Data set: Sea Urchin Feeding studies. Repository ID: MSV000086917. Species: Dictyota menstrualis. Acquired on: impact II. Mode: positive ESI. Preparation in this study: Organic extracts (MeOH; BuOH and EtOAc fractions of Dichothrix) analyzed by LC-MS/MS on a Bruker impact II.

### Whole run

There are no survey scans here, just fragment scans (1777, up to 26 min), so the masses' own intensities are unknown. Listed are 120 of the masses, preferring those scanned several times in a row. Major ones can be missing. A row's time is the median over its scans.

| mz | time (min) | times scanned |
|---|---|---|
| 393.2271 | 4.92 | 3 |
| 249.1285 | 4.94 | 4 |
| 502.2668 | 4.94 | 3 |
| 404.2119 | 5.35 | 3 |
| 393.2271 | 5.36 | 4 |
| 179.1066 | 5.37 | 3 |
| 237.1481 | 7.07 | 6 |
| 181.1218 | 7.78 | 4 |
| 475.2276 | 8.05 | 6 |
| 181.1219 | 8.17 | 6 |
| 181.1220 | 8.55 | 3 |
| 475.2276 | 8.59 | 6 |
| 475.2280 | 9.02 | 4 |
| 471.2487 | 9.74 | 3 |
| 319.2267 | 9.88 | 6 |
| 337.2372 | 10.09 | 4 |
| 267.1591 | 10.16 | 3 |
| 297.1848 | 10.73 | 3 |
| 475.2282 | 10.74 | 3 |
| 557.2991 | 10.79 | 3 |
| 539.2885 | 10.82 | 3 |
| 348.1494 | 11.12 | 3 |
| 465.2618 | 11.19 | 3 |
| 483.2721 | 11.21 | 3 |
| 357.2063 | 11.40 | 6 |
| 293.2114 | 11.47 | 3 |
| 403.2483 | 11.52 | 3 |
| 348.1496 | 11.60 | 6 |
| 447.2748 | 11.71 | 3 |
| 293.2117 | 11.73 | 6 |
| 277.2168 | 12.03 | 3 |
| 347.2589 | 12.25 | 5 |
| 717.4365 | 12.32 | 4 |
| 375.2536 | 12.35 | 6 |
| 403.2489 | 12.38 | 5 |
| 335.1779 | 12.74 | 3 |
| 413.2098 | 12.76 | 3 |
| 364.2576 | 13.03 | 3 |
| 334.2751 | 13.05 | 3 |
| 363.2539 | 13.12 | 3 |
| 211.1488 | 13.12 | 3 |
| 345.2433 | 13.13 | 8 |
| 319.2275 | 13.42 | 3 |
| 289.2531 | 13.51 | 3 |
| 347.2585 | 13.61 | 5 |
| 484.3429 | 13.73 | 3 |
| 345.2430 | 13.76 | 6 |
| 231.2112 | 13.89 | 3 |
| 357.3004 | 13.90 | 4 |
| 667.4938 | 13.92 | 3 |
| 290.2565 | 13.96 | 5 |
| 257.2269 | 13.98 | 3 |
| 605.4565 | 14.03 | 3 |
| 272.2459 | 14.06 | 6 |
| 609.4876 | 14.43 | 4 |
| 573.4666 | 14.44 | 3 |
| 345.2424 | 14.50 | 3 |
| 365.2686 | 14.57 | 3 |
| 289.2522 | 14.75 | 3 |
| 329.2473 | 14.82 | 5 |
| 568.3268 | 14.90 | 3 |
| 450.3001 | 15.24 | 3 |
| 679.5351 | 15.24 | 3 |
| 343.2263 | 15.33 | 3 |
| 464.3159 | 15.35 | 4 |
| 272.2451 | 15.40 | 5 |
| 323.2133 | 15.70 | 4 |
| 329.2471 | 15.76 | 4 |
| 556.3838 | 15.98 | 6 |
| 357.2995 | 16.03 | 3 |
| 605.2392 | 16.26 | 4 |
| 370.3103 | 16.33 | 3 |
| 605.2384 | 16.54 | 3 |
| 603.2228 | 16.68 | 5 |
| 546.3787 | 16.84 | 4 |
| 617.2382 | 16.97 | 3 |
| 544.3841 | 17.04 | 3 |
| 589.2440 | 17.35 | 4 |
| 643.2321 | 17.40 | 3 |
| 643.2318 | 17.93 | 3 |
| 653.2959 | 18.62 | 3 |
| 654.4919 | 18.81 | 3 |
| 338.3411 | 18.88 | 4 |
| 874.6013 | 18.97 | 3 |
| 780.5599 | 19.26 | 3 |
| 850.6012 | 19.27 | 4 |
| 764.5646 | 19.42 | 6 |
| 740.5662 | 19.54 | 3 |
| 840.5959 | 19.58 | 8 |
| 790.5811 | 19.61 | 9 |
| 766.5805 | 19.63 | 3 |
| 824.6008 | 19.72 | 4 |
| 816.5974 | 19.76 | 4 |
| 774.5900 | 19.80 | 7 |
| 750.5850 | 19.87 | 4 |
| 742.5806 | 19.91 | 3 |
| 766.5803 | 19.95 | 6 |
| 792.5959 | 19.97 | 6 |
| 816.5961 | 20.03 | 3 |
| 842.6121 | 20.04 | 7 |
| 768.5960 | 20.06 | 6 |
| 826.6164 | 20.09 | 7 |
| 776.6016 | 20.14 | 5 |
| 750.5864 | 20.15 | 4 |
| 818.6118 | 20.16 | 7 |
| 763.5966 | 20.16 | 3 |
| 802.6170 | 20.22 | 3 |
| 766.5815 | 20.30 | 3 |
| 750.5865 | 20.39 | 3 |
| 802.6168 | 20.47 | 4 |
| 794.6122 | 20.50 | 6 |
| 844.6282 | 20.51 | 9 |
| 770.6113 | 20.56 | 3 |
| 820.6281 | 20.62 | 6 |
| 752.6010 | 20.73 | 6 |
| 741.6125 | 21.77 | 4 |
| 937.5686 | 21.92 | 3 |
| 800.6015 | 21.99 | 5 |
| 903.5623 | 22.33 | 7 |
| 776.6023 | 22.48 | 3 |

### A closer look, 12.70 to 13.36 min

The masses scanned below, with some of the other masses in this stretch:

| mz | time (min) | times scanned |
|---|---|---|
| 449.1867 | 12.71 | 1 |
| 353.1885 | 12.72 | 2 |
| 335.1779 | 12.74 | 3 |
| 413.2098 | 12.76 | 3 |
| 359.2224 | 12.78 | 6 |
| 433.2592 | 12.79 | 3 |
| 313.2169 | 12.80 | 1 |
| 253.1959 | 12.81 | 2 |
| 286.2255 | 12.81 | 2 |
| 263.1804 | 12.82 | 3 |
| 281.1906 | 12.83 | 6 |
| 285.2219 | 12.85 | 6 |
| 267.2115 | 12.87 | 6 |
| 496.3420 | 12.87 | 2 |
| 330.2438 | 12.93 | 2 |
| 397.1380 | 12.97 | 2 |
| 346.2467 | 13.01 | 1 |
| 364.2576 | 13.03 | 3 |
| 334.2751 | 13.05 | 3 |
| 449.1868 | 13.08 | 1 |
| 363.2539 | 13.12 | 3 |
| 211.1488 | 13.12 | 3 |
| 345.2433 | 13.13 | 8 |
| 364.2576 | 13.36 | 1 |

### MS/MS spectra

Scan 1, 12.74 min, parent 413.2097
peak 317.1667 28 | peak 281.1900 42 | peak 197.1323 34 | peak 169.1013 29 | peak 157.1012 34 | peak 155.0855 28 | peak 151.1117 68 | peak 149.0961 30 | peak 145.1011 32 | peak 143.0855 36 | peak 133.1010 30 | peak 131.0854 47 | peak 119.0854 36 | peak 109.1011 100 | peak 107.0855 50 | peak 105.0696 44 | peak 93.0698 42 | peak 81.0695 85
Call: Tentative formulas, best first: C20H33N2O5S+, score 0.56; C28H29O3+, score 0.33. Top candidate: [M+H]+ of C20H32N2O5S. Assuming C20H33N2O5S+: assigned ions: 317.1667 C18H25N2OS+, 281.1900 C12H29N2O3S+, 197.1323 C15H17+, 155.0855 C12H11+, 151.1117 C10H15O+, 149.0961 C10H13O+, 143.0855 C11H11+, 119.0854 C9H11+, 109.1011 C8H13+, 107.0855 C8H11+, 105.0696 C8H9+, 93.0698 C7H9+, 81.0695 C6H9+.

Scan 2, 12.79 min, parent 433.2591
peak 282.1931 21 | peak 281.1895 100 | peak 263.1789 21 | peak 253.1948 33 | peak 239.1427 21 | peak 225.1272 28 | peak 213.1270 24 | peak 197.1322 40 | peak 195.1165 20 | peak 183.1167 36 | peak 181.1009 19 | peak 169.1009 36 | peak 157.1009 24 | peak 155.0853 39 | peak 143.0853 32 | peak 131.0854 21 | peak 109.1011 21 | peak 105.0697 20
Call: Composition C25H37O6+; not identified further.
Assigned peaks: m/z 105.0697 C8H9+; m/z 109.1011 C8H13+; m/z 143.0853 C11H11+; m/z 155.0853 C12H11+; m/z 181.1009 C14H13+; m/z 195.1165 C15H15+; m/z 197.1322 C15H17+; m/z 213.1270 C15H17O+; m/z 225.1272 C16H17O+; m/z 239.1427 C17H19O+ (C8H18O5 lost); m/z 253.1948 C19H25+ (C6H12O6 lost); m/z 281.1895 C20H25O+ (C5H12O5 lost)

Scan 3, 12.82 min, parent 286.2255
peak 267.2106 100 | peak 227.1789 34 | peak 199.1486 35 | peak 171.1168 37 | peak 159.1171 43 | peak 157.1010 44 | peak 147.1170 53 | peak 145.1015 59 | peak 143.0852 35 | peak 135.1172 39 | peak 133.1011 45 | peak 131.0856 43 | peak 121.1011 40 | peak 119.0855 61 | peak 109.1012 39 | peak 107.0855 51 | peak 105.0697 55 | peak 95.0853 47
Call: Low-mass fragments fit 135.1172 C10H15+, 119.0855 C9H11+, 109.1012 C8H13+, 107.0855 C8H11+, 105.0697 C8H9+, 95.0853 C7H11+.

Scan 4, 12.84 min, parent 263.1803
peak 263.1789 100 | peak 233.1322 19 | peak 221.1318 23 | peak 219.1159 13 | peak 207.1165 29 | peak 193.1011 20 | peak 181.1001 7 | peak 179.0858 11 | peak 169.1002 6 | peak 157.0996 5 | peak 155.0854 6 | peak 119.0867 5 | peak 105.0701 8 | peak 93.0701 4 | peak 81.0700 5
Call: Ion formula probably C20H23+. This ion alone may not settle the call.
Assigned peaks: m/z 81.0700 C6H9+ (C14H14 lost); m/z 93.0701 C7H9+ (C13H14 lost); m/z 105.0701 C8H9+ (C12H14 lost); m/z 155.0854 C12H11+ (C8H12 lost); m/z 179.0858 C14H11+ (C6H12 lost); m/z 181.1001 C14H13+ (C6H10 lost); m/z 193.1011 C15H13+ (C5H10 lost); m/z 207.1165 C16H15+ (C4H8 lost); m/z 219.1159 C17H15+ (C3H8 lost); m/z 221.1318 C17H17+ (C3H6 lost); m/z 233.1322 C18H17+ (C2H6 lost); m/z 263.1789 C20H23+ (precursor)

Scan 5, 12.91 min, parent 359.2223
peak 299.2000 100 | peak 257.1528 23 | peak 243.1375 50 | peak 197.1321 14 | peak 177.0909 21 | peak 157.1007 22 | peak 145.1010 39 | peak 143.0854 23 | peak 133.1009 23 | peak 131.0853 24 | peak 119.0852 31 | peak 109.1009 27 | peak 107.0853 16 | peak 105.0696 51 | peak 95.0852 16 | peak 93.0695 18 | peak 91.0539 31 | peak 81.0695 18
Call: Composition C22H31O4+; not identified further.
Assigned peaks: m/z 81.0695 C6H9+; m/z 91.0539 C7H7+; m/z 93.0695 C7H9+; m/z 95.0852 C7H11+; m/z 105.0696 C8H9+; m/z 107.0853 C8H11+; m/z 109.1009 C8H13+; m/z 119.0852 C9H11+; m/z 143.0854 C11H11+; m/z 177.0909 C11H13O2+ (C11H18O2 lost); m/z 197.1321 C15H17+ (C7H14O4 lost); m/z 243.1375 C16H19O2+ (C6H12O2 lost); m/z 257.1528 C17H21O2+ (C5H10O2 lost); m/z 299.2000 C20H27O2+ (C2H4O2 lost)

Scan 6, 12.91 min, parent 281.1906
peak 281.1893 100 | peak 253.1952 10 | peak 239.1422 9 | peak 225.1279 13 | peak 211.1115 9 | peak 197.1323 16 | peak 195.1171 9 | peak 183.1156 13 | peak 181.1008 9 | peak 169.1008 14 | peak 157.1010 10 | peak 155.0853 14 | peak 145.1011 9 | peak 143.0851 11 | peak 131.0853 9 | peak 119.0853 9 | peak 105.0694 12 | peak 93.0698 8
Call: Composition C20H25O+; not identified further.
Assigned peaks: m/z 93.0698 C7H9+ (C13H16O lost); m/z 105.0694 C8H9+ (C12H16O lost); m/z 119.0853 C9H11+ (C11H14O lost); m/z 143.0851 C11H11+ (C9H14O lost); m/z 155.0853 C12H11+ (C8H14O lost); m/z 181.1008 C14H13+ (C6H12O lost); m/z 195.1171 C15H15+ (C5H10O lost); m/z 197.1323 C15H17+ (C5H8O lost); m/z 211.1115 C15H15O+ (C5H10 lost); m/z 225.1279 C16H17O+ (C4H8 lost); m/z 239.1422 C17H19O+ (C3H6 lost); m/z 253.1952 C19H25+ (CO lost); m/z 281.1893 C20H25O+ (precursor)

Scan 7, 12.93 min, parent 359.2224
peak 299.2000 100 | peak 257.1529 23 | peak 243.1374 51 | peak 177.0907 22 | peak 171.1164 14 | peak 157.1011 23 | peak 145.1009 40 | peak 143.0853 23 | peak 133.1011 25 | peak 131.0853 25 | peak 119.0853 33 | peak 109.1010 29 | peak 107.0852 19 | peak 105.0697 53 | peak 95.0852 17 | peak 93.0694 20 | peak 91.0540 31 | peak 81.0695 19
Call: Composition C22H31O4+; not identified further.
Assigned peaks: m/z 81.0695 C6H9+; m/z 91.0540 C7H7+; m/z 93.0694 C7H9+; m/z 95.0852 C7H11+; m/z 105.0697 C8H9+; m/z 107.0852 C8H11+; m/z 109.1010 C8H13+; m/z 119.0853 C9H11+; m/z 143.0853 C11H11+; m/z 177.0907 C11H13O2+ (C11H18O2 lost); m/z 243.1374 C16H19O2+ (C6H12O2 lost); m/z 257.1529 C17H21O2+ (C5H10O2 lost); m/z 299.2000 C20H27O2+ (C2H4O2 lost)

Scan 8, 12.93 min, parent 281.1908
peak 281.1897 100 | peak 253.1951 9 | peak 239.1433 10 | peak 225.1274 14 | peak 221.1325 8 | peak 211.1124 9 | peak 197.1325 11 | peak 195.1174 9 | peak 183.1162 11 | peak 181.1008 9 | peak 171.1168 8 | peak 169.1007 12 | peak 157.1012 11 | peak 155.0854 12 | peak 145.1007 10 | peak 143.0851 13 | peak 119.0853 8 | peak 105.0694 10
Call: Composition C20H25O+; not identified further.
Assigned peaks: m/z 105.0694 C8H9+ (C12H16O lost); m/z 119.0853 C9H11+ (C11H14O lost); m/z 143.0851 C11H11+ (C9H14O lost); m/z 155.0854 C12H11+ (C8H14O lost); m/z 181.1008 C14H13+ (C6H12O lost); m/z 195.1174 C15H15+ (C5H10O lost); m/z 197.1325 C15H17+ (C5H8O lost); m/z 221.1325 C17H17+ (C3H8O lost); m/z 225.1274 C16H17O+ (C4H8 lost); m/z 239.1433 C17H19O+ (C3H6 lost); m/z 253.1951 C19H25+ (CO lost); m/z 281.1897 C20H25O+ (precursor)

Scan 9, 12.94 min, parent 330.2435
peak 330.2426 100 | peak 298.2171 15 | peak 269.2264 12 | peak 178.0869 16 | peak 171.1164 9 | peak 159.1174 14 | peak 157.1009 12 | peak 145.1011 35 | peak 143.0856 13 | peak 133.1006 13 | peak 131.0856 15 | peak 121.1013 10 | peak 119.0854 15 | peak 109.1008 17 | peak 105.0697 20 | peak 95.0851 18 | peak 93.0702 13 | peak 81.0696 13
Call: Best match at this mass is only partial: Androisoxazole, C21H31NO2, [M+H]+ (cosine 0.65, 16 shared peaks). Tentative formulas, best first: C21H32NO2+, score 0.35. Losses from the precursor: CH4O to 298.2171. Low-mass fragments fit 143.0856 C11H11+, 119.0854 C9H11+, 109.1008 C8H13+, 105.0697 C8H9+, 95.0851 C7H11+, 93.0702 C7H9+, 81.0696 C6H9+.

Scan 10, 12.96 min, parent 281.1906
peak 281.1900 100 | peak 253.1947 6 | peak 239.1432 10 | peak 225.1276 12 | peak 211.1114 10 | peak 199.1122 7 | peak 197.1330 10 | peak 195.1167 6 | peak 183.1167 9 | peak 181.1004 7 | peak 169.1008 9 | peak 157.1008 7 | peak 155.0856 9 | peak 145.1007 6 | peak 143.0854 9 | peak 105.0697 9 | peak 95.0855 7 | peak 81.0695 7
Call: Composition C20H25O+; not identified further.
Assigned peaks: m/z 81.0695 C6H9+; m/z 95.0855 C7H11+ (C13H14O lost); m/z 105.0697 C8H9+ (C12H16O lost); m/z 143.0854 C11H11+ (C9H14O lost); m/z 155.0856 C12H11+ (C8H14O lost); m/z 181.1004 C14H13+ (C6H12O lost); m/z 195.1167 C15H15+ (C5H10O lost); m/z 197.1330 C15H17+ (C5H8O lost); m/z 199.1122 C14H15O+ (C6H10 lost); m/z 211.1114 C15H15O+ (C5H10 lost); m/z 225.1276 C16H17O+ (C4H8 lost); m/z 239.1432 C17H19O+ (C3H6 lost); m/z 253.1947 C19H25+ (CO lost); m/z 281.1900 C20H25O+ (precursor)

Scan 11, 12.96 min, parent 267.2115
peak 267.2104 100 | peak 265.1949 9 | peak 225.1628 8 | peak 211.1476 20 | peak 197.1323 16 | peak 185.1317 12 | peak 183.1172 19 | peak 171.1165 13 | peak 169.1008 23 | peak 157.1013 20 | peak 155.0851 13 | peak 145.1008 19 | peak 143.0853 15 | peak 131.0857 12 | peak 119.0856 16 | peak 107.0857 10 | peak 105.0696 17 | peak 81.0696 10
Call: Composition C20H27+; not identified further.
Assigned peaks: m/z 81.0696 C6H9+ (C14H18 lost); m/z 105.0696 C8H9+ (C12H18 lost); m/z 107.0857 C8H11+ (C12H16 lost); m/z 119.0856 C9H11+ (C11H16 lost); m/z 143.0853 C11H11+ (C9H16 lost); m/z 155.0851 C12H11+ (C8H16 lost); m/z 197.1323 C15H17+ (C5H10 lost); m/z 211.1476 C16H19+ (C4H8 lost); m/z 225.1628 C17H21+ (C3H6 lost); m/z 267.2104 C20H27+ (precursor)

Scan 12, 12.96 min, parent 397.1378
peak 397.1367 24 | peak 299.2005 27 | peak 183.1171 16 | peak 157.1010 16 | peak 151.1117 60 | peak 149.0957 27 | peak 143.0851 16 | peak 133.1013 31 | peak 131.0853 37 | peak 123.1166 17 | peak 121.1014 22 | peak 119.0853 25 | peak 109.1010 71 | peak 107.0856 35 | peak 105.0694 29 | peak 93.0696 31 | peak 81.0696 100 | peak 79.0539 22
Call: Tentative formulas, best first: C21H21N2O6+, score 0.28; C24H26ClOS+, score 0.10. Low-mass fragments fit 151.1117 C10H15O+, 149.0957 C10H13O+, 143.0851 C11H11+, 123.1166 C9H15+, 119.0853 C9H11+, 109.1010 C8H13+, 107.0856 C8H11+, 105.0694 C8H9+, 93.0696 C7H9+, 81.0696 C6H9+, 79.0539 C6H7+.

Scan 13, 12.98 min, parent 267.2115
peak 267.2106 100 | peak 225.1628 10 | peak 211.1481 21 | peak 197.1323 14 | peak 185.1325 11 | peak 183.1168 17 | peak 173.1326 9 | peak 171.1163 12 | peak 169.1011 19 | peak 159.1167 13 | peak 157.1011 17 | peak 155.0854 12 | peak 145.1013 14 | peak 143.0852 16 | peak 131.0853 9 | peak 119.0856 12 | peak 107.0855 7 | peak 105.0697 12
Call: Composition C20H27+; not identified further.
Assigned peaks: m/z 105.0697 C8H9+ (C12H18 lost); m/z 107.0855 C8H11+ (C12H16 lost); m/z 119.0856 C9H11+ (C11H16 lost); m/z 143.0852 C11H11+ (C9H16 lost); m/z 155.0854 C12H11+ (C8H16 lost); m/z 173.1326 C13H17+ (C7H10 lost); m/z 197.1323 C15H17+ (C5H10 lost); m/z 211.1481 C16H19+ (C4H8 lost); m/z 225.1628 C17H21+ (C3H6 lost); m/z 267.2106 C20H27+ (precursor)

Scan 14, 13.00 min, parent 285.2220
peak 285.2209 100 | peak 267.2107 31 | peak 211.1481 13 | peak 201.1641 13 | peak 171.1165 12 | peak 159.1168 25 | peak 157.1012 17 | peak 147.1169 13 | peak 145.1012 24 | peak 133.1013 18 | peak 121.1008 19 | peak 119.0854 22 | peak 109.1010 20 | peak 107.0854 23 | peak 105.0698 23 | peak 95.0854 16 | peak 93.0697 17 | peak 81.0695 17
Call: Composition C20H29O+; not identified further.
Assigned peaks: m/z 81.0695 C6H9+; m/z 93.0697 C7H9+ (C13H20O lost); m/z 95.0854 C7H11+ (C13H18O lost); m/z 105.0698 C8H9+ (C12H20O lost); m/z 107.0854 C8H11+ (C12H18O lost); m/z 109.1010 C8H13+ (C12H16O lost); m/z 119.0854 C9H11+ (C11H18O lost); m/z 201.1641 C15H21+ (C5H8O lost); m/z 211.1481 C16H19+ (C4H10O lost); m/z 267.2107 C20H27+ (H2O lost); m/z 285.2209 C20H29O+ (precursor)

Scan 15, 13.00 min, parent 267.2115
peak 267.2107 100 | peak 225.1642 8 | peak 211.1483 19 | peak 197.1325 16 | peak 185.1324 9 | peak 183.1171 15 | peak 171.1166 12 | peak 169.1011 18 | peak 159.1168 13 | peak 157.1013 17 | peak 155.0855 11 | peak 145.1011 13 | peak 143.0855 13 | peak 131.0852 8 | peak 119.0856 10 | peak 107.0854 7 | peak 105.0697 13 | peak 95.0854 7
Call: Composition C20H27+; not identified further.
Assigned peaks: m/z 95.0854 C7H11+ (C13H16 lost); m/z 105.0697 C8H9+ (C12H18 lost); m/z 107.0854 C8H11+ (C12H16 lost); m/z 119.0856 C9H11+ (C11H16 lost); m/z 143.0855 C11H11+ (C9H16 lost); m/z 155.0855 C12H11+ (C8H16 lost); m/z 197.1325 C15H17+ (C5H10 lost); m/z 211.1483 C16H19+ (C4H8 lost); m/z 225.1642 C17H21+ (C3H6 lost); m/z 267.2107 C20H27+ (precursor)

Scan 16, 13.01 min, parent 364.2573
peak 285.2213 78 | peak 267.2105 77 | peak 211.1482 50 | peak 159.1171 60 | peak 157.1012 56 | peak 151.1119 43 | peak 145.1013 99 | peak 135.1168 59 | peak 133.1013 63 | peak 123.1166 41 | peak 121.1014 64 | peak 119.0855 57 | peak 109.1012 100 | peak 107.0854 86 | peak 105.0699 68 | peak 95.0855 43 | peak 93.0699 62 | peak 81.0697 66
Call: Low-mass fragments fit 151.1119 C10H15O+, 135.1168 C10H15+, 123.1166 C9H15+, 119.0855 C9H11+, 109.1012 C8H13+, 107.0854 C8H11+, 105.0699 C8H9+, 95.0855 C7H11+, 93.0699 C7H9+, 81.0697 C6H9+.

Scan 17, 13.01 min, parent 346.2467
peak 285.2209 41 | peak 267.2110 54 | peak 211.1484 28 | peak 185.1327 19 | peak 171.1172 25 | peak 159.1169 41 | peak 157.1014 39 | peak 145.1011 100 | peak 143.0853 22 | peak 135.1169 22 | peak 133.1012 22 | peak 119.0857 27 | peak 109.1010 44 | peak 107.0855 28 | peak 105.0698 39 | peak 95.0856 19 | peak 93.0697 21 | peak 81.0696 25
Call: Ion formula probably C22H33O3+. The selected precursor is its M+1 isotope peak.

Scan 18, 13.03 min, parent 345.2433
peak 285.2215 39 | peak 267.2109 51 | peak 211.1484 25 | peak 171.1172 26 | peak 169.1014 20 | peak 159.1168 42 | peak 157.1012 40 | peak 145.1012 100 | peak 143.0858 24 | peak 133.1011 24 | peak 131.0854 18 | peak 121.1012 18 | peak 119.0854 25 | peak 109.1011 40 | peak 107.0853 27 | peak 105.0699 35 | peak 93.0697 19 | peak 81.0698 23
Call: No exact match. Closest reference: Pregnenolone acetate, CC(=O)OC1CCC2(C)C(=CCC3C2CCC2(C)C(C(C)=O)CCC32)C1 ([M+H]+ 359.2581), shifted by -14.0157 (-CH2). That gives C22H32O3 ([M+H]+). Probably one CH2 fewer (demethylated form or lower homolog); the site is not known. The scaffold is a hypothesis.
Assigned peaks: m/z 81.0698 C6H9+; m/z 93.0697 C7H9+; m/z 105.0699 C8H9+; m/z 107.0853 C8H11+; m/z 109.1011 C8H13+; m/z 119.0854 C9H11+; m/z 143.0858 C11H11+; m/z 211.1484 C16H19+ (C6H14O3 lost); m/z 267.2109 C20H27+ (C2H6O3 lost); m/z 285.2215 C20H29O+ (C2H4O2 lost)

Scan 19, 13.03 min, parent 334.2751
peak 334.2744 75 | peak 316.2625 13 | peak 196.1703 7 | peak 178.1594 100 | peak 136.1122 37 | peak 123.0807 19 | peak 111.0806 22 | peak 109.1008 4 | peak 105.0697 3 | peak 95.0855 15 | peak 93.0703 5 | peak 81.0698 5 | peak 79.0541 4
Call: Composition C21H36NO2+; not identified further.
Assigned peaks: m/z 81.0698 C6H9+; m/z 93.0703 C7H9+; m/z 95.0855 C7H11+; m/z 111.0806 C7H11O+; m/z 123.0807 C8H11O+; m/z 136.1122 C9H14N+ (C12H22O2 lost); m/z 178.1594 C12H20N+ (C9H16O2 lost); m/z 316.2625 C21H34NO+ (H2O lost); m/z 334.2744 C21H36NO2+ (precursor)

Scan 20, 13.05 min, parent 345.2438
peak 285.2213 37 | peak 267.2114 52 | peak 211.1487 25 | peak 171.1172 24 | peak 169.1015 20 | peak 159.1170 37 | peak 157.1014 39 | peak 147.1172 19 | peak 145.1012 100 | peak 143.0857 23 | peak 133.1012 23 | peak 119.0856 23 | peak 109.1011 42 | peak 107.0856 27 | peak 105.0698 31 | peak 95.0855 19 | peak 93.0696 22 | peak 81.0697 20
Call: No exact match. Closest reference: Pregnenolone acetate, CC(=O)OC1CCC2(C)C(=CCC3C2CCC2(C)C(C(C)=O)CCC32)C1 ([M+H]+ 359.2581), shifted by -14.0157 (-CH2). Likely C22H32O3, observed as [M+H]+. The scaffold is a hypothesis.
Assigned peaks: m/z 81.0697 C6H9+; m/z 93.0696 C7H9+; m/z 95.0855 C7H11+; m/z 105.0698 C8H9+; m/z 107.0856 C8H11+; m/z 109.1011 C8H13+; m/z 119.0856 C9H11+; m/z 143.0857 C11H11+; m/z 211.1487 C16H19+ (C6H14O3 lost); m/z 267.2114 C20H27+ (C2H6O3 lost); m/z 285.2213 C20H29O+ (C2H4O2 lost)

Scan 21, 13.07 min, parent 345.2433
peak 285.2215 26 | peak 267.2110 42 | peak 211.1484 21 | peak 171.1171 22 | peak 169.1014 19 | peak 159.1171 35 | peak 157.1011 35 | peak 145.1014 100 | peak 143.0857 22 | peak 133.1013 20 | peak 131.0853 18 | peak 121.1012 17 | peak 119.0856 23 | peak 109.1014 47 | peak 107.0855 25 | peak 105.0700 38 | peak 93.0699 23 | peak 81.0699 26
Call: Composition C22H33O3+; not identified further.
Assigned peaks: m/z 81.0699 C6H9+; m/z 93.0699 C7H9+; m/z 105.0700 C8H9+; m/z 107.0855 C8H11+; m/z 109.1014 C8H13+; m/z 119.0856 C9H11+; m/z 143.0857 C11H11+; m/z 211.1484 C16H19+ (C6H14O3 lost); m/z 267.2110 C20H27+ (C2H6O3 lost); m/z 285.2215 C20H29O+ (C2H4O2 lost)

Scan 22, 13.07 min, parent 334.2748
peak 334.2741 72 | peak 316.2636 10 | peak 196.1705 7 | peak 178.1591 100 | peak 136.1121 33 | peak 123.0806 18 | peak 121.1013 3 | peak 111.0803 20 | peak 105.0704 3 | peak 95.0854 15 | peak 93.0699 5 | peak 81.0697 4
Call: Composition C21H36NO2+; not identified further.
Assigned peaks: m/z 81.0697 C6H9+; m/z 93.0699 C7H9+; m/z 95.0854 C7H11+; m/z 111.0803 C7H11O+; m/z 123.0806 C8H11O+; m/z 136.1121 C9H14N+ (C12H22O2 lost); m/z 178.1591 C12H20N+ (C9H16O2 lost); m/z 316.2636 C21H34NO+ (H2O lost); m/z 334.2741 C21H36NO2+ (precursor)

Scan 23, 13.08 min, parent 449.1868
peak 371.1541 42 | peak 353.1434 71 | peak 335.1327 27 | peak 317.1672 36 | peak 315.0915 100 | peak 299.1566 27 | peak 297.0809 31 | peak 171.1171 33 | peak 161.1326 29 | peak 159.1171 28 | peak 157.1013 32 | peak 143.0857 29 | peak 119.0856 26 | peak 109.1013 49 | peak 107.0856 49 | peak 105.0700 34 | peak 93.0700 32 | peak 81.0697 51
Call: Low-mass fragments fit 161.1326 C12H17+, 143.0857 C11H11+, 119.0856 C9H11+, 109.1013 C8H13+, 107.0856 C8H11+, 105.0700 C8H9+, 93.0700 C7H9+, 81.0697 C6H9+.

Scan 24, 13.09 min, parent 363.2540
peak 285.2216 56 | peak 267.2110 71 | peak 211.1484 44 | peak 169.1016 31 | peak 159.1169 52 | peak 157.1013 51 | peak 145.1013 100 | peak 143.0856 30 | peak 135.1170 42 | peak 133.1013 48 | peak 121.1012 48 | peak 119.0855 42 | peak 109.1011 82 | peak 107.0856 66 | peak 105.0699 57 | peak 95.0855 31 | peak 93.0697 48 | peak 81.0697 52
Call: Composition C22H35O4+; not identified further.
Assigned peaks: m/z 81.0697 C6H9+; m/z 93.0697 C7H9+; m/z 95.0855 C7H11+; m/z 105.0699 C8H9+; m/z 107.0856 C8H11+; m/z 109.1011 C8H13+; m/z 119.0855 C9H11+; m/z 135.1170 C10H15+; m/z 143.0856 C11H11+; m/z 267.2110 C20H27+; m/z 285.2216 C20H29O+ (C2H6O3 lost)

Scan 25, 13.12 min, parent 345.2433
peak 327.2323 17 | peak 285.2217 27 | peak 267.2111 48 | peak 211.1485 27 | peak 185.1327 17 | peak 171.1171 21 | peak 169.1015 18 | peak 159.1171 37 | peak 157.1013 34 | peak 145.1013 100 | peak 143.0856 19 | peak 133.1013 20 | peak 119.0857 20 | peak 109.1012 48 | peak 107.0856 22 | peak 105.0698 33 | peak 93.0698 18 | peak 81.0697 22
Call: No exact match. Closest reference: Pregnenolone acetate, CC(=O)OC1CCC2(C)C(=CCC3C2CCC2(C)C(C(C)=O)CCC32)C1 ([M+H]+ 359.2581), shifted by -14.0157 (-CH2). That gives C22H32O3 ([M+H]+). Reads as one CH2 fewer (demethylated form or lower homolog). The link is tentative.
Assigned peaks: m/z 81.0697 C6H9+; m/z 93.0698 C7H9+; m/z 105.0698 C8H9+; m/z 107.0856 C8H11+; m/z 109.1012 C8H13+; m/z 119.0857 C9H11+; m/z 143.0856 C11H11+; m/z 211.1485 C16H19+ (C6H14O3 lost); m/z 267.2111 C20H27+ (C2H6O3 lost); m/z 285.2217 C20H29O+ (C2H4O2 lost)

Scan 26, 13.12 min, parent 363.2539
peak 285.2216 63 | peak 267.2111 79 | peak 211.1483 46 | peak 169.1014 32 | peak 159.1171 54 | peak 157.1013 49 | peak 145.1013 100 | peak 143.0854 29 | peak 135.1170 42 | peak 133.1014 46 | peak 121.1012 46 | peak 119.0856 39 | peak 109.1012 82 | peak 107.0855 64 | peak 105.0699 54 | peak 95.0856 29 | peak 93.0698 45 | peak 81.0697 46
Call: Composition C22H35O4+; not identified further.
Assigned peaks: m/z 81.0697 C6H9+; m/z 93.0698 C7H9+; m/z 95.0856 C7H11+; m/z 105.0699 C8H9+; m/z 107.0855 C8H11+; m/z 109.1012 C8H13+; m/z 119.0856 C9H11+; m/z 135.1170 C10H15+; m/z 143.0854 C11H11+; m/z 267.2111 C20H27+; m/z 285.2216 C20H29O+ (C2H6O3 lost)

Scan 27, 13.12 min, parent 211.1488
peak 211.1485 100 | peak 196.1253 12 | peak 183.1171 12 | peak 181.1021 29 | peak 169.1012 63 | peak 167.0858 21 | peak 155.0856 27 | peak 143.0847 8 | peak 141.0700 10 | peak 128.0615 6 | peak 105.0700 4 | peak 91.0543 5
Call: Composition C16H19+; not identified further.
Assigned peaks: m/z 91.0543 C7H7+ (C9H12 lost); m/z 105.0700 C8H9+ (C8H10 lost); m/z 141.0700 C11H9+ (C5H10 lost); m/z 143.0847 C11H11+ (C5H8 lost); m/z 155.0856 C12H11+ (C4H8 lost); m/z 167.0858 C13H11+ (C3H8 lost); m/z 211.1485 C16H19+ (precursor)

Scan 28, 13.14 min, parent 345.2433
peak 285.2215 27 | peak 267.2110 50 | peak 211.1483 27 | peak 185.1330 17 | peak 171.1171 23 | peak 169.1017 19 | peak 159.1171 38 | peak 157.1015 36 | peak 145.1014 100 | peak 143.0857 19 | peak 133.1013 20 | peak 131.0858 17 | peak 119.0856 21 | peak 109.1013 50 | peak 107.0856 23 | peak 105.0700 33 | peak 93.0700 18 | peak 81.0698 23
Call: Composition C22H33O3+; not identified further.
Assigned peaks: m/z 81.0698 C6H9+; m/z 93.0700 C7H9+; m/z 105.0700 C8H9+; m/z 107.0856 C8H11+; m/z 109.1013 C8H13+; m/z 119.0856 C9H11+; m/z 143.0857 C11H11+; m/z 211.1483 C16H19+ (C6H14O3 lost); m/z 267.2110 C20H27+ (C2H6O3 lost); m/z 285.2215 C20H29O+ (C2H4O2 lost)

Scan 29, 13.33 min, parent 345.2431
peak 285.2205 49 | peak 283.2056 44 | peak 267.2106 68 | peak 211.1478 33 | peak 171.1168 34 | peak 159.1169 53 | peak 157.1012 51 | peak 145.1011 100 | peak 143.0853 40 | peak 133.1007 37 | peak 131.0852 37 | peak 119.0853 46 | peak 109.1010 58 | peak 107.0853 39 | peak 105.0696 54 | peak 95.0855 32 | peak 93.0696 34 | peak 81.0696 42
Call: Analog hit: [12-hydroxy-6-(hydroxymethyl)-10-methyl-2-(4-methylpent-3-enyl)dodeca-2,6,10-trienyl] acetate | CC(=O)OCC(=CCCC(=CCCC(C)=CCO)CO)CCC=C(C)C | [M+H-H2O]+ | delta -2.0157 | -H2. That gives C22H33O3+. The formula is firmer than the structure.
Assigned peaks: m/z 81.0696 C6H9+; m/z 93.0696 C7H9+; m/z 95.0855 C7H11+; m/z 105.0696 C8H9+; m/z 107.0853 C8H11+; m/z 109.1010 C8H13+; m/z 119.0853 C9H11+; m/z 143.0853 C11H11+; m/z 211.1478 C16H19+ (C6H14O3 lost); m/z 267.2106 C20H27+ (C2H6O3 lost); m/z 285.2205 C20H29O+ (C2H4O2 lost)

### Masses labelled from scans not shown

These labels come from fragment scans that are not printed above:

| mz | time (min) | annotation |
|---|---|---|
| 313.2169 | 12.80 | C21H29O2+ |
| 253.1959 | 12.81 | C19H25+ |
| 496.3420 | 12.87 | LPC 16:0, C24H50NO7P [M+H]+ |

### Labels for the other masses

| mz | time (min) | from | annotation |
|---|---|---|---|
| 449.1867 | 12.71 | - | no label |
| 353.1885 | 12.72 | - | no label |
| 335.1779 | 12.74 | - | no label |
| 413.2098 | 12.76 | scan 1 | no label |
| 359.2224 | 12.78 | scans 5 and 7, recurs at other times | C22H31O4+ (perhaps background, or a peak's tail) |
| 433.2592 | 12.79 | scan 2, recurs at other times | C25H37O6+ (perhaps background, or a peak's tail) |
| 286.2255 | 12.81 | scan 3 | no label |
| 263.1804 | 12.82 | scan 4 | tentatively C20H23+ |
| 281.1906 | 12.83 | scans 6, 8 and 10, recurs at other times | C20H25O+ (perhaps background, or a peak's tail) |
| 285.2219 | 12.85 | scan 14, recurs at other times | C20H29O+ (perhaps background, or a peak's tail) |
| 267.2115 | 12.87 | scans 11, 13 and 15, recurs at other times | C20H27+ (perhaps background, or a peak's tail) |
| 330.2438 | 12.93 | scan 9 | no label |
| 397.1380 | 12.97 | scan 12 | no label |
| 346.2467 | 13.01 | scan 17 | perhaps an isotope peak of C22H33O3+ |
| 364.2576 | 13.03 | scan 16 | no label |
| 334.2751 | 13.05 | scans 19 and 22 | C21H36NO2+ |
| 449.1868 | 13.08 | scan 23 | no label |
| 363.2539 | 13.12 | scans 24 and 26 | C22H35O4+ |
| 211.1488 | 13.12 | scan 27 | C16H19+ |
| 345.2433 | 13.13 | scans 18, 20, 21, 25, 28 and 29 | probably C22H32O3 [M+H]+ |
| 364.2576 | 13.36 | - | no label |